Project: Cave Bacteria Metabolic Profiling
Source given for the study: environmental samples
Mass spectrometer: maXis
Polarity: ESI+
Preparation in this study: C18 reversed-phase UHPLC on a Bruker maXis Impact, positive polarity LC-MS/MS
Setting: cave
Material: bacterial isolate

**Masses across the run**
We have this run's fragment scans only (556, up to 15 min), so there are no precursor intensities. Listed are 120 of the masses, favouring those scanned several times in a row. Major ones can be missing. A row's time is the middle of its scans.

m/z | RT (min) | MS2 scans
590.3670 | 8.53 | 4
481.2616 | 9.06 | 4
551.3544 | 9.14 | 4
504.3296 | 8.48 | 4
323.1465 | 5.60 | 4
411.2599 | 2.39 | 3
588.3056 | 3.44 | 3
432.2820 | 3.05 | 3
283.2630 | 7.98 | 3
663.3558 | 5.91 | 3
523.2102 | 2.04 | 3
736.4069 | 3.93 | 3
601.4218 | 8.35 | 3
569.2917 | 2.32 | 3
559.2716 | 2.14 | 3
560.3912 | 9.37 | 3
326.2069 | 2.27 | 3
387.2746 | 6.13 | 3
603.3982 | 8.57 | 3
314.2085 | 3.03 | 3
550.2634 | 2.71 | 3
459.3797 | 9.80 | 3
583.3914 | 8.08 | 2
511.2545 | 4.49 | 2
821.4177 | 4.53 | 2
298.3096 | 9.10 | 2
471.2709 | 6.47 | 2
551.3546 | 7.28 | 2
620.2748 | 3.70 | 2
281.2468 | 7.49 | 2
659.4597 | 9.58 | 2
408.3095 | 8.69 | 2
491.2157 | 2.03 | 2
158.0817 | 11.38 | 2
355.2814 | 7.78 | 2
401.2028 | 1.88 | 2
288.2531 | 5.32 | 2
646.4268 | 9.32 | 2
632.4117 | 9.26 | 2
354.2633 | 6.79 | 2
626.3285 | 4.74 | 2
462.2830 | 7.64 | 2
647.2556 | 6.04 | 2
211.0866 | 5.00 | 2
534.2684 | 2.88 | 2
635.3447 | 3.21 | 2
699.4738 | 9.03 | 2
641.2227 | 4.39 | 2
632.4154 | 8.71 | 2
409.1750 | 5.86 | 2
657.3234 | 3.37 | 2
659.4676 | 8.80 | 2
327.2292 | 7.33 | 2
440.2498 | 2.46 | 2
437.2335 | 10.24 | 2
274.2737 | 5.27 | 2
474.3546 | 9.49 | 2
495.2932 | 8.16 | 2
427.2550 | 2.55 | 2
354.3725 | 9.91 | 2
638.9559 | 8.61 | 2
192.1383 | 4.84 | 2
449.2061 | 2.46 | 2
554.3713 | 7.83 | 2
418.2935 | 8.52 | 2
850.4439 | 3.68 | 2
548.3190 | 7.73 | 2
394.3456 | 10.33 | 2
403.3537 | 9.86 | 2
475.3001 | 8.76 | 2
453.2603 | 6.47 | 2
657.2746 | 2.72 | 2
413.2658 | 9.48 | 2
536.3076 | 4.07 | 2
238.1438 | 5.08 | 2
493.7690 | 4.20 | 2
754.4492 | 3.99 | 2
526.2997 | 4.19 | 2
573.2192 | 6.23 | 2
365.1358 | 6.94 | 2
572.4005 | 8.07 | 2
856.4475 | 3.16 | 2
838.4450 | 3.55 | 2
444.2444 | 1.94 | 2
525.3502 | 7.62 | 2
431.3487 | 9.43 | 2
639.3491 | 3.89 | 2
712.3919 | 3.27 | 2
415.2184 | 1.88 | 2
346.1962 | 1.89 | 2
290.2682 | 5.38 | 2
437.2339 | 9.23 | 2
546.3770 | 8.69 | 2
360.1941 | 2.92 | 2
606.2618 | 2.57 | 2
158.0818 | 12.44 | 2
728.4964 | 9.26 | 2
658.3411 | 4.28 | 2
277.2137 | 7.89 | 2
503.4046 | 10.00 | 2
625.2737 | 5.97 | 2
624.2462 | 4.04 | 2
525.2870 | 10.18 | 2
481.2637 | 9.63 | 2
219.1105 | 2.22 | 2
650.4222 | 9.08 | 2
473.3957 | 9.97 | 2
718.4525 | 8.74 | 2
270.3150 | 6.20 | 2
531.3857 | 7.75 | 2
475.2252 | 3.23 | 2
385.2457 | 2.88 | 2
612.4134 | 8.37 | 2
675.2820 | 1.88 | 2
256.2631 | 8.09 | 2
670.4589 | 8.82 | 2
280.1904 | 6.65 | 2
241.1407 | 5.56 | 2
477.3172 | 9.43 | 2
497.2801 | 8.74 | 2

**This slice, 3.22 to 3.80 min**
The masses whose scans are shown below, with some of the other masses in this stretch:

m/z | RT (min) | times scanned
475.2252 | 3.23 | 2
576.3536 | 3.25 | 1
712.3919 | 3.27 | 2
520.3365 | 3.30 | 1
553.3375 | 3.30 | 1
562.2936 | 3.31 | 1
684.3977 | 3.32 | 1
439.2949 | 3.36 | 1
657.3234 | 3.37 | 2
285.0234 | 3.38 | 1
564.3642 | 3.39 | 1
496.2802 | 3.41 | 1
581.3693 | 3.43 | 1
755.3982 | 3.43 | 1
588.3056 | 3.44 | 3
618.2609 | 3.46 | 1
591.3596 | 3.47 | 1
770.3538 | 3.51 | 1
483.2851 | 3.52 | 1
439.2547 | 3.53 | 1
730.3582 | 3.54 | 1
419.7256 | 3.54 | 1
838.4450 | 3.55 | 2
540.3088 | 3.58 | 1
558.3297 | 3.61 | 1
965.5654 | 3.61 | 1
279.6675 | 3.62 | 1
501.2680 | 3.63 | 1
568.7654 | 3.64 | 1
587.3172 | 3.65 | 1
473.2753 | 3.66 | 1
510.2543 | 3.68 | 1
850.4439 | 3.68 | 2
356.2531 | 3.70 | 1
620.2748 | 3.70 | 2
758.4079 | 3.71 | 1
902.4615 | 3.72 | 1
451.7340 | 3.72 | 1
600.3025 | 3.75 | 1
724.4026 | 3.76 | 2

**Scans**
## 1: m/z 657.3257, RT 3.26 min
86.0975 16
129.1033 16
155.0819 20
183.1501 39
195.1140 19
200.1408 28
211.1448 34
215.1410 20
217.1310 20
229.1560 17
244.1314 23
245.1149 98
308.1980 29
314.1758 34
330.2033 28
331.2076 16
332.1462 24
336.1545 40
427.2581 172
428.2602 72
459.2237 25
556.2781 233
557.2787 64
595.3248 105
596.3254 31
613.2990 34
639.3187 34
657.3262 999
Ion formula probably C30H46N6NaO9+. This ion alone may not settle the call. Estimated probability 0.67.
Annotated peaks: 86.0975: C5H12N+; 129.1033: C6H13N2O+; 183.1501: C10H19N2O+; 595.3248: C29H44N6NaO6+; 639.3187: C30H44N6NaO8+; 657.3262: C30H46N6NaO9+ precursor

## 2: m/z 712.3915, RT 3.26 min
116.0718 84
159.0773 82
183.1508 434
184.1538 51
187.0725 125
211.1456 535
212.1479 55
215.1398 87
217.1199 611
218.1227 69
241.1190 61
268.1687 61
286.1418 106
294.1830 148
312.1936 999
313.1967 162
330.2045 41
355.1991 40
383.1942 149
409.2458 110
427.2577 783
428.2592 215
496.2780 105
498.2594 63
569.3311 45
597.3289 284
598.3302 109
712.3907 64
Ion formula probably C32H54N7O11+. Estimated probability 0.59.
Annotated peaks: 116.0718: C5H10NO2+; 159.0773: C6H11N2O3+; 183.1508: C10H19N2O+; 211.1456: C11H19N2O2+; 215.1398: C10H19N2O3+; 498.2594: C22H36N5O8+; 712.3907: C32H54N7O11+ precursor

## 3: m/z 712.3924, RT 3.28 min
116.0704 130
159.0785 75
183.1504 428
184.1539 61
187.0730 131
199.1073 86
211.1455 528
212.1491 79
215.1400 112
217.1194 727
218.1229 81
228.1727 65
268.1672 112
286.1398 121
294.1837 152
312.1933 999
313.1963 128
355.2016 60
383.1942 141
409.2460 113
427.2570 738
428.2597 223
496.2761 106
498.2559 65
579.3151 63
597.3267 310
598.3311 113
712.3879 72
Ion formula probably C32H54N7O11+. Estimated probability 0.59.
Annotated peaks: 116.0704: C5H10NO2+; 183.1504: C10H19N2O+; 199.1073: C9H15N2O3+; 211.1455: C11H19N2O2+; 215.1400: C10H19N2O3+; 712.3879: C32H54N7O11+ precursor

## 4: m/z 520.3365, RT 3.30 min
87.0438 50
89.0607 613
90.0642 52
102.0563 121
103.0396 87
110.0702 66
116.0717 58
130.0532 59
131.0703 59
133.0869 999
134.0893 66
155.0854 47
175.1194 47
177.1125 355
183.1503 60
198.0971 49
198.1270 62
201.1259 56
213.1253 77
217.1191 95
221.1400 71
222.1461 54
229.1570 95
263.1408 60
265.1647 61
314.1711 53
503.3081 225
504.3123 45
Likely undecaethylene glycol, OCCOCCOCCOCCOCCOCCOCCOCCOCCOCCOCCO (C22H46O12, [M+NH4]+). Estimated probability 0.80. Likely class: Organooxygen compounds.
Annotated peaks: 87.0438: C4H7O2+; 89.0607: C4H9O2+ (*CCOCCO); 103.0396: C4H7O3+; 131.0703: C6H11O3+; 133.0869: C6H13O3+ (*CCOCCOCCO); 155.0854: C12H11+; 177.1125: C8H17O4+ (*CCOCCOCCOCCO); 198.0971: C6H16NO6+; 198.1270: C14H16N+; 201.1259: C14H17O+; 213.1253: C15H17O+; 221.1400: C10H21O5+ (*CCOCCOCCOCCOCCO); 229.1570: C16H21O+; 263.1408: C19H19O+; 265.1647: C12H25O6+ (*CCOCCOCCOCCOCCOCCO); 503.3081: C22H47O12+
Chance of each structure for C22H46O12 [M+NH4]+: undecaethylene glycol, OCCOCCOCCOCCOCCOCCOCCOCCOCCOCCOCCO 80%; something else 20%

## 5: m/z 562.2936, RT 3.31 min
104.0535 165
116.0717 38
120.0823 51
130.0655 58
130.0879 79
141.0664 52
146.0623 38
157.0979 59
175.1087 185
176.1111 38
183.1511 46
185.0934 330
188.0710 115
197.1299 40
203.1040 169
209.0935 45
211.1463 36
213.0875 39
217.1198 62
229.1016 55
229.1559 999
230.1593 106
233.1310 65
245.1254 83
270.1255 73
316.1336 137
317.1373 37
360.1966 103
Ion C24H44N5O8S+, likely [M+H]+ of C24H43N5O8S; structure open. Estimated probability 0.87.
Annotated peaks: 104.0535: C4H10NS+; 130.0655: C9H8N+; 130.0879: C6H12NO2+; 141.0664: C6H9N2O2+; 157.0979: C7H13N2O2+; 175.1087: C7H15N2O3+; 183.1511: C10H19N2O+; 185.0934: C8H13N2O3+; 188.0710: C11H10NO2+; 197.1299: C10H17N2O2+; 203.1040: C8H15N2O4+; 217.1198: C9H17N2O4+; 229.1559: C11H21N2O3+; 245.1254: C9H17N4O4+; 316.1336: C13H22N3O4S+

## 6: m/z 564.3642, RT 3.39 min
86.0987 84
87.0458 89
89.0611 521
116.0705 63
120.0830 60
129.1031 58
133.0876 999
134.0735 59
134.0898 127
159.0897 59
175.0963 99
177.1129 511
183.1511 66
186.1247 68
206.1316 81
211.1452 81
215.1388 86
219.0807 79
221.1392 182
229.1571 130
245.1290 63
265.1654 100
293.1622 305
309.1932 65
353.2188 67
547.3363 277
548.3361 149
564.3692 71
Composition C24H54NO13+; not identified further. Estimated probability 0.94. Likely class: Organooxygen compounds. This scan alone may not settle the call.
Annotated peaks: 87.0458: C4H7O2+; 89.0611: C4H9O2+; 133.0876: C6H13O3+; 175.0963: C8H15O4+; 177.1129: C8H17O4+; 219.0807: C16H11O+; 221.1392: C10H21O5+; 229.1571: C16H21O+; 265.1654: C12H25O6+; 309.1932: C14H29O7+; 547.3363: C24H51O13+

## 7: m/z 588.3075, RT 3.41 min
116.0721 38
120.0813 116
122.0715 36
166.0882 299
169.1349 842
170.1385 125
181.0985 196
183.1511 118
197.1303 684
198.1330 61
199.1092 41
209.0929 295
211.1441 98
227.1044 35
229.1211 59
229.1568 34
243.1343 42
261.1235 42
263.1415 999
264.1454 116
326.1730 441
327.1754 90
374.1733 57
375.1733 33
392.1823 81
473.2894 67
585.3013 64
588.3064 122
Ion C29H42N5O8+, likely [M+H]+ of C29H41N5O8; structure open. This scan alone may not settle the call. Estimated probability 0.93.
Annotated peaks: 120.0813: C8H10N+; 166.0882: C9H12NO2+; 169.1349: C9H17N2O+; 181.0985: C9H13N2O2+; 183.1511: C10H19N2O+; 199.1092: C9H15N2O3+; 209.0929: C10H13N2O3+; 211.1441: C11H19N2O2+; 243.1343: C11H19N2O4+; 261.1235: C14H17N2O3+; 374.1733: C19H24N3O5+
Chance of each structure for C29H41N5O8 [M+H]+: CC(C)C(NC(=O)C1CCCN1)C(=O)NC(CCC(=O)O)C(=O)N1CCCC1C(=O)NC(Cc1ccccc1)C(=O)O 44%; something else 56%

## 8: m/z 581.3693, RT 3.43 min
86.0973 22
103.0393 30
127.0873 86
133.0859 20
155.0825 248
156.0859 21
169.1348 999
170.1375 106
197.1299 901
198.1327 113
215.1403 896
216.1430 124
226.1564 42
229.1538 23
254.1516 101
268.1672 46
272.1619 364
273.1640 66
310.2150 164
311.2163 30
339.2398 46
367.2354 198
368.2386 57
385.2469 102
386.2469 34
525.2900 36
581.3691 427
Ion C28H49N6O7+, likely [M+H]+ of C28H48N6O7; structure open. Estimated probability 0.84. Likely class: Polypeptides. This scan alone may not settle the call.
Annotated peaks: 127.0873: C6H11N2O+; 155.0825: C7H11N2O2+; 169.1348: C9H17N2O+; 197.1299: C10H17N2O2+; 215.1403: C10H19N2O3+; 226.1564: C11H20N3O2+; 367.2354: C18H31N4O4+; 581.3691: C28H49N6O7+ precursor
Chance of each structure for C28H48N6O7 [M+H]+: CC(C)CC(NC(=O)C(NC(=O)C1CCCN1)C(C)C)C(=O)NCC(=O)N1CCCC1C(=O)NC(C(=O)O)C(C)C 16%; something else 84%

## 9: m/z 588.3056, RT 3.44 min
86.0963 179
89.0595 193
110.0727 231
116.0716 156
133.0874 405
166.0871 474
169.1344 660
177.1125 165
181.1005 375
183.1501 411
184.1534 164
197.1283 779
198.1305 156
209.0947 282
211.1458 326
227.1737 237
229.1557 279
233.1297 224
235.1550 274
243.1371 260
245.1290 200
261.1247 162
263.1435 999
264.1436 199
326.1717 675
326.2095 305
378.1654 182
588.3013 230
Ion C29H42N5O8+, likely [M+H]+ of C29H41N5O8; structure open. Estimated probability 0.74.
Annotated peaks: 86.0963: C5H12N+; 116.0716: C5H10NO2+; 166.0871: C9H12NO2+; 169.1344: C9H17N2O+; 181.1005: C14H13+; 183.1501: C10H19N2O+; 197.1283: C10H17N2O2+; 227.1737: C12H23N2O2+; 229.1557: C11H21N2O3+; 233.1297: C13H17N2O2+; 243.1371: C16H19O2+; 245.1290: C14H17N2O2+; 263.1435: C19H19O+; 588.3013: C29H42N5O8+ precursor
Chance of each structure for C29H41N5O8 [M+H]+: CC(C)C(NC(=O)C1CCCN1)C(=O)NC(CCC(=O)O)C(=O)N1CCCC1C(=O)NC(Cc1ccccc1)C(=O)O 11%; something else 89%

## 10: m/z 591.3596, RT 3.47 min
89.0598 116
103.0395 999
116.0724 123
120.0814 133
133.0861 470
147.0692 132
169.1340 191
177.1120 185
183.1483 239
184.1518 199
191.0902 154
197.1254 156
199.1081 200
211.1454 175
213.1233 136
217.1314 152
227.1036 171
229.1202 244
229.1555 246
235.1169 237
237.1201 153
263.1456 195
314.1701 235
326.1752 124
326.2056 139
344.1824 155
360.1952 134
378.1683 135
Fragments with one fitting formula: 116.0724 C5H10NO2+, 89.0598 C4H9O2+.

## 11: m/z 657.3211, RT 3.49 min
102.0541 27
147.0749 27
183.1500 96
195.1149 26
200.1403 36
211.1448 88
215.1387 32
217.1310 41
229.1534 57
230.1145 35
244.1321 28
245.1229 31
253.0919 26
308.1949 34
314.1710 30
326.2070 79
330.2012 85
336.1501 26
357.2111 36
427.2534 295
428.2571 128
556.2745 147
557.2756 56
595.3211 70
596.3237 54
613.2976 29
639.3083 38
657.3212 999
Losses from the precursor: H2O to 639.3083. Fragments with one fitting formula: 147.0749 C5H11N2O3+, 102.0541 C4H8NO2+. Candidate ion formulas, none certain: C27H45N8O11+, score 0.38; C31H49N2O13+, score 0.10.

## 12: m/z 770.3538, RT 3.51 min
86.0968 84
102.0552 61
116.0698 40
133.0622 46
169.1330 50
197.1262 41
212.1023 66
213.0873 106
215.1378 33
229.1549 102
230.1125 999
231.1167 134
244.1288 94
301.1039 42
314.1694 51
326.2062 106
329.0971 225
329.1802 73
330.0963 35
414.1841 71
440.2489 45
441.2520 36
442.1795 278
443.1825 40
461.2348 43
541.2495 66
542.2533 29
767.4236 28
Fragments with one fitting formula: 102.0552 C4H8NO2+, 86.0968 C5H12N+.

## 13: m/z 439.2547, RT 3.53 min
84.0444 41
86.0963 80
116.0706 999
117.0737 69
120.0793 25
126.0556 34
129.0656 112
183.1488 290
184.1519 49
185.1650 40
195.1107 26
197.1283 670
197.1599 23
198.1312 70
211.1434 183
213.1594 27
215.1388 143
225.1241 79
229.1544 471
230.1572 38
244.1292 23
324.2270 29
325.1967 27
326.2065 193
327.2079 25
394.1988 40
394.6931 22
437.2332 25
Ion C21H35N4O6+, likely [M+H]+ of C21H34N4O6; structure open. Estimated probability 0.86.
Annotated peaks: 84.0444: C4H6NO+; 86.0963: C5H12N+; 116.0706: C5H10NO2+; 129.0656: C5H9N2O2+; 183.1488: C10H19N2O+; 197.1283: C10H17N2O2+; 211.1434: C11H19N2O2+; 215.1388: C10H19N2O3+; 225.1241: C11H17N2O3+; 229.1544: C11H21N2O3+; 326.2065: C16H28N3O4+

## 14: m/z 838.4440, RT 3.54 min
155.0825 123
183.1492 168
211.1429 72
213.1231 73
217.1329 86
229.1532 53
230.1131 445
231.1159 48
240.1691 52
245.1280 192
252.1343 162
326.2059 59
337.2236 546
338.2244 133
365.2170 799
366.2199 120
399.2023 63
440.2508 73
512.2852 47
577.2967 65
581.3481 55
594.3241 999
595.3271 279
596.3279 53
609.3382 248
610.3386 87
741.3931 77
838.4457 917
Tentatively CCC(C)C(NC(=O)C1CCCN1C(=O)CNC(=O)C1CCCN1C(=O)C(Cc1ccccc1)NC(=O)C1CCCN1)C(=O)N1CCCC1C(=O)NC(CC(N)=O)C(=O)O or a related isomer (C41H59N9O10, [M+H]+). Estimated probability 0.52. Likely class: Peptidomimetics.
Annotated peaks: 155.0825: C7H11N2O2+; 183.1492: C10H19N2O+; 217.1329: C13H17N2O+; 741.3931: C36H53N8O9+; 838.4457: C41H60N9O10+ precursor

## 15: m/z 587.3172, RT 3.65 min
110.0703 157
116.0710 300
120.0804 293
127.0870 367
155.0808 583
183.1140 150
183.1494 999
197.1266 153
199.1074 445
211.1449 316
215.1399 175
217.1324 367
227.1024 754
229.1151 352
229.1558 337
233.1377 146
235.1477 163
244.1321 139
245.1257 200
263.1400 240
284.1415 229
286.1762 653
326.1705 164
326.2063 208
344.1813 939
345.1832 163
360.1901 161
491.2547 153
Ion C29H43N6O7+, likely [M+H]+ of C29H42N6O7; structure open. Estimated probability 0.93.
Annotated peaks: 110.0703: C5H8N3+; 116.0710: C5H10NO2+; 120.0804: C8H10N+; 127.0870: C6H11N2O+; 155.0808: C7H11N2O2+; 183.1140: C9H15N2O2+; 183.1494: C10H19N2O+; 199.1074: C9H15N2O3+; 211.1449: C11H19N2O2+; 215.1399: C10H19N2O3+; 217.1324: C13H17N2O+; 229.1151: C5H17N4O6+; 229.1558: C11H21N2O3+; 235.1477: C18H19+; 263.1400: C14H19N2O3+; 286.1762: C13H24N3O4+; 344.1813: C15H26N3O6+; 491.2547: C24H35N4O7+
Chance of each structure for C29H42N6O7 [M+H]+: CC(C)CC(NC(=O)C1CCCN1C(=O)C(Cc1ccccc1)NC(=O)C1CCCN1C(=O)CN)C(=O)NCC(=O)O (in silico) 9%; CCC(C)C(NC(=O)C1CCCN1C(=O)C(Cc1ccccc1)NC(=O)C1CCCN1C(=O)CN)C(=O)NCC(=O)O (in silico) 3%; something else 88%

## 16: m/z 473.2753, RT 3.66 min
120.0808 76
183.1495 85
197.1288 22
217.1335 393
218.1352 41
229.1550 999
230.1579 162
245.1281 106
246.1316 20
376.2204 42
Ion C25H37N4O5+, likely [M+H]+ of C25H36N4O5; structure open. Estimated probability 1.00. Likely class: Polypeptides.
Annotated peaks: 120.0808: C8H10N+; 183.1495: C10H19N2O+; 217.1335: C13H17N2O+; 229.1550: C11H21N2O3+; 245.1281: C14H17N2O2+; 376.2204: C20H30N3O4+
Chance of each structure for C25H36N4O5 [M+H]+: CCC(C)C(NC(=O)C1CCCN1C(=O)C(Cc1ccccc1)NC(=O)C1CCCN1)C(=O)O (in silico) 19%; CC(C)CC(NC(=O)C1CCCN1C(=O)C(Cc1ccccc1)NC(=O)C1CCCN1)C(=O)O (in silico) 3%; something else 78%

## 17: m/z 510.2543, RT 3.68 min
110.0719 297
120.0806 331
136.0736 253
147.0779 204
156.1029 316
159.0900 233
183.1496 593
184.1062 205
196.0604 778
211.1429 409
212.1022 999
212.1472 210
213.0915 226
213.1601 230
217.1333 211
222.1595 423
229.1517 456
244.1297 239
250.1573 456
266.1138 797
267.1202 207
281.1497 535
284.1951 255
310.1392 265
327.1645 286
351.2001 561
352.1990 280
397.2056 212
Ion formula probably C26H37N3NaO6+. This ion alone may not settle the call. Estimated probability 0.71.
Annotated peaks: 110.0719: C5H8N3+; 120.0806: C8H10N+; 156.1029: C8H14NO2+; 183.1496: C10H19N2O+; 213.0915: C14H13O2+; 229.1517: C9H22N2NaO3+

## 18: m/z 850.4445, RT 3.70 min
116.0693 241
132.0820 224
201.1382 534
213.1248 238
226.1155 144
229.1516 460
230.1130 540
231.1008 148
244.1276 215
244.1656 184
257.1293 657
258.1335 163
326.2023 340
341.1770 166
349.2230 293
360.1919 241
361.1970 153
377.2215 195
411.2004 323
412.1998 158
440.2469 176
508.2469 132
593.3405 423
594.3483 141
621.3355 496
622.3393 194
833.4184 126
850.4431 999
Losses from the precursor: NH3 to 833.4184. Fragments with one fitting formula: 116.0693 C5H10NO2+.

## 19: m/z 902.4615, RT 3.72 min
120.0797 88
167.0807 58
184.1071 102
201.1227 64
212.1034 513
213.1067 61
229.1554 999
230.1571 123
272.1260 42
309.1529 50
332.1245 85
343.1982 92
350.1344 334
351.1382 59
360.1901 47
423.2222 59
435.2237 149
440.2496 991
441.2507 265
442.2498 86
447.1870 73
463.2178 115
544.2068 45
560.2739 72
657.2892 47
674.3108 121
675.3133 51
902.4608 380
Ion C42H64N9O13+, likely [M+H]+ of C42H63N9O13; structure open. Estimated probability 0.90. Likely class: Peptidomimetics.
Annotated peaks: 120.0797: C8H10N+; 212.1034: C9H14N3O3+; 229.1554: C11H21N2O3+; 902.4608: C42H64N9O13+ precursor
Chance of each structure for C42H63N9O13 [M+H]+: CCC(C)C(NC(=O)C1CCCN1C(=O)C(CC(N)=O)NC(=O)C1CCCN1C(=O)C(NC(=O)C(CC(=O)O)NC(=O)C(CO)NC(=O)C(N)Cc1ccccc1)C(C)CC)C(=O)O 14%; something else 86%

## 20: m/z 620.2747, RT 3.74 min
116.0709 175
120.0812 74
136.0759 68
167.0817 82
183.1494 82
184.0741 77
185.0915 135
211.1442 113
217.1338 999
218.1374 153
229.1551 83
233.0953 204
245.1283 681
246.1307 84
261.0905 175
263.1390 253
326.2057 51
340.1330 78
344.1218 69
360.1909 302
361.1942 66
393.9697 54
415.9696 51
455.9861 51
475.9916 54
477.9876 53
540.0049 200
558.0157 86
Ion C29H42N5O8S+, likely [M+H]+ of C29H41N5O8S; structure open. Estimated probability 0.97. Likely class: Polypeptides.
Annotated peaks: 116.0709: C5H10NO2+; 120.0812: C8H10N+; 136.0759: C8H10NO+; 167.0817: C8H11N2O2+; 183.1494: C10H19N2O+; 185.0915: C8H13N2O3+; 211.1442: C11H19N2O2+; 217.1338: C13H17N2O+; 229.1551: C11H21N2O3+; 245.1283: C14H17N2O2+; 263.1390: C14H19N2O3+
Chance of each structure for C29H41N5O8S [M+H]+: CSCCC(NC(=O)C(N)CCC(=O)O)C(=O)N1CCCC1C(=O)NC(Cc1ccccc1)C(=O)N1CCCC1C(=O)O (in silico) 23%; something else 77%

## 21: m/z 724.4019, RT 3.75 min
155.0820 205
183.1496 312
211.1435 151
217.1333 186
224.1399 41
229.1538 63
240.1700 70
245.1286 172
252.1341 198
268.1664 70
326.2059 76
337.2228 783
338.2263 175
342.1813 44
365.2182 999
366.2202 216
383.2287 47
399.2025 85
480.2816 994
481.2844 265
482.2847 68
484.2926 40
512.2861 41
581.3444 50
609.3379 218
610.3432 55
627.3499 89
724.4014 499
Ion C37H54N7O8+, likely [M+H]+ of C37H53N7O8; structure open. Estimated probability 0.99. Likely class: Polypeptides.
Annotated peaks: 155.0820: C7H11N2O2+; 183.1496: C10H19N2O+; 211.1435: C11H19N2O2+; 217.1333: C13H17N2O+; 224.1399: C11H18N3O2+; 229.1538: C11H21N2O3+; 240.1700: C12H22N3O2+; 245.1286: C14H17N2O2+; 252.1341: C12H18N3O3+; 268.1664: C13H22N3O3+; 627.3499: C32H47N6O7+; 724.4014: C37H54N7O8+ precursor
Chance of each structure for C37H53N7O8 [M+H]+: CCC(C)C(NC(=O)C1CCCN1C(=O)CNC(=O)C1CCCN1C(=O)C(Cc1ccccc1)NC(=O)C1CCCN1)C(=O)N1CCCC1C(=O)O (in silico) 15%; CC(C)CC(NC(=O)C1CCCN1C(=O)CNC(=O)C1CCCN1C(=O)C(Cc1ccccc1)NC(=O)C1CCCN1)C(=O)N1CCCC1C(=O)O (in silico) 3%; something else 82%

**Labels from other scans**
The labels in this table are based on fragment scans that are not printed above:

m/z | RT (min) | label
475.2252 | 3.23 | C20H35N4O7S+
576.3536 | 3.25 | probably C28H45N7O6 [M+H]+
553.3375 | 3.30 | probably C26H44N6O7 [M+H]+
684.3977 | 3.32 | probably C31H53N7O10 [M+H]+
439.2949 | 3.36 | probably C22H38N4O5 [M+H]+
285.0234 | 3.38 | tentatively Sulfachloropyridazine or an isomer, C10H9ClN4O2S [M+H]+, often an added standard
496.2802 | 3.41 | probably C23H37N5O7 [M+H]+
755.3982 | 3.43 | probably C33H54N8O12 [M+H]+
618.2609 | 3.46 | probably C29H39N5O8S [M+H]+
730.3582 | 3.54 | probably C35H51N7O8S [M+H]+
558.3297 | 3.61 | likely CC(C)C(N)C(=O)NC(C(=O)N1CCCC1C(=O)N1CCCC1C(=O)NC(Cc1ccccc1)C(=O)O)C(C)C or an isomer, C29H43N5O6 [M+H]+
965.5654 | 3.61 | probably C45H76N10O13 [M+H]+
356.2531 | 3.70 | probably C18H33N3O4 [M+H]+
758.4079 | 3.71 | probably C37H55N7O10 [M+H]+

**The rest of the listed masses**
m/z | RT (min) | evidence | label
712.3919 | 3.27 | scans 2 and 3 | tentatively C32H54N7O11+
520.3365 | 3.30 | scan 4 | likely undecaethylene glycol, C22H46O12 [M+NH4]+, usually a lab contaminant
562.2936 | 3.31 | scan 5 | probably C24H43N5O8S [M+H]+
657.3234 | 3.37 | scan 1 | tentatively C30H46N6NaO9+
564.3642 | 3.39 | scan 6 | probably C24H54NO13+
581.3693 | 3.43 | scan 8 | probably C28H48N6O7 [M+H]+
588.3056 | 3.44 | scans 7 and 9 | probably C29H41N5O8 [M+H]+
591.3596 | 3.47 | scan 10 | unlabelled
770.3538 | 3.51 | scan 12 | unlabelled
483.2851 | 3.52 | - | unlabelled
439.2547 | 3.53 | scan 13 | probably C21H34N4O6 [M+H]+
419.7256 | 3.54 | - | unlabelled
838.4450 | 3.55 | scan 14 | tentatively CCC(C)C(NC(=O)C1CCCN1C(=O)CNC(=O)C1CCCN1C(=O)C(Cc1ccccc1)NC(=O)C1CCCN1)C(=O)N1CCCC1C(=O)NC(CC(N)=O)C(=O)O or an isomer, C41H59N9O10 [M+H]+
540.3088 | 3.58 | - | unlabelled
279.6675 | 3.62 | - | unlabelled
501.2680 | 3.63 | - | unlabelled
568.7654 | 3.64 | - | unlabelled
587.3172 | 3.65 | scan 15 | probably C29H42N6O7 [M+H]+
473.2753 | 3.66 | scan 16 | probably C25H36N4O5 [M+H]+
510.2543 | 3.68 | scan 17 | tentatively C26H37N3NaO6+
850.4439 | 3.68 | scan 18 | unlabelled
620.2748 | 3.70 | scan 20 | probably C29H41N5O8S [M+H]+
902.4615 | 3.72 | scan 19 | probably C42H63N9O13 [M+H]+
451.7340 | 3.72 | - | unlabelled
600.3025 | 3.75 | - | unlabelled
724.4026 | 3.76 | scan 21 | probably C37H53N7O8 [M+H]+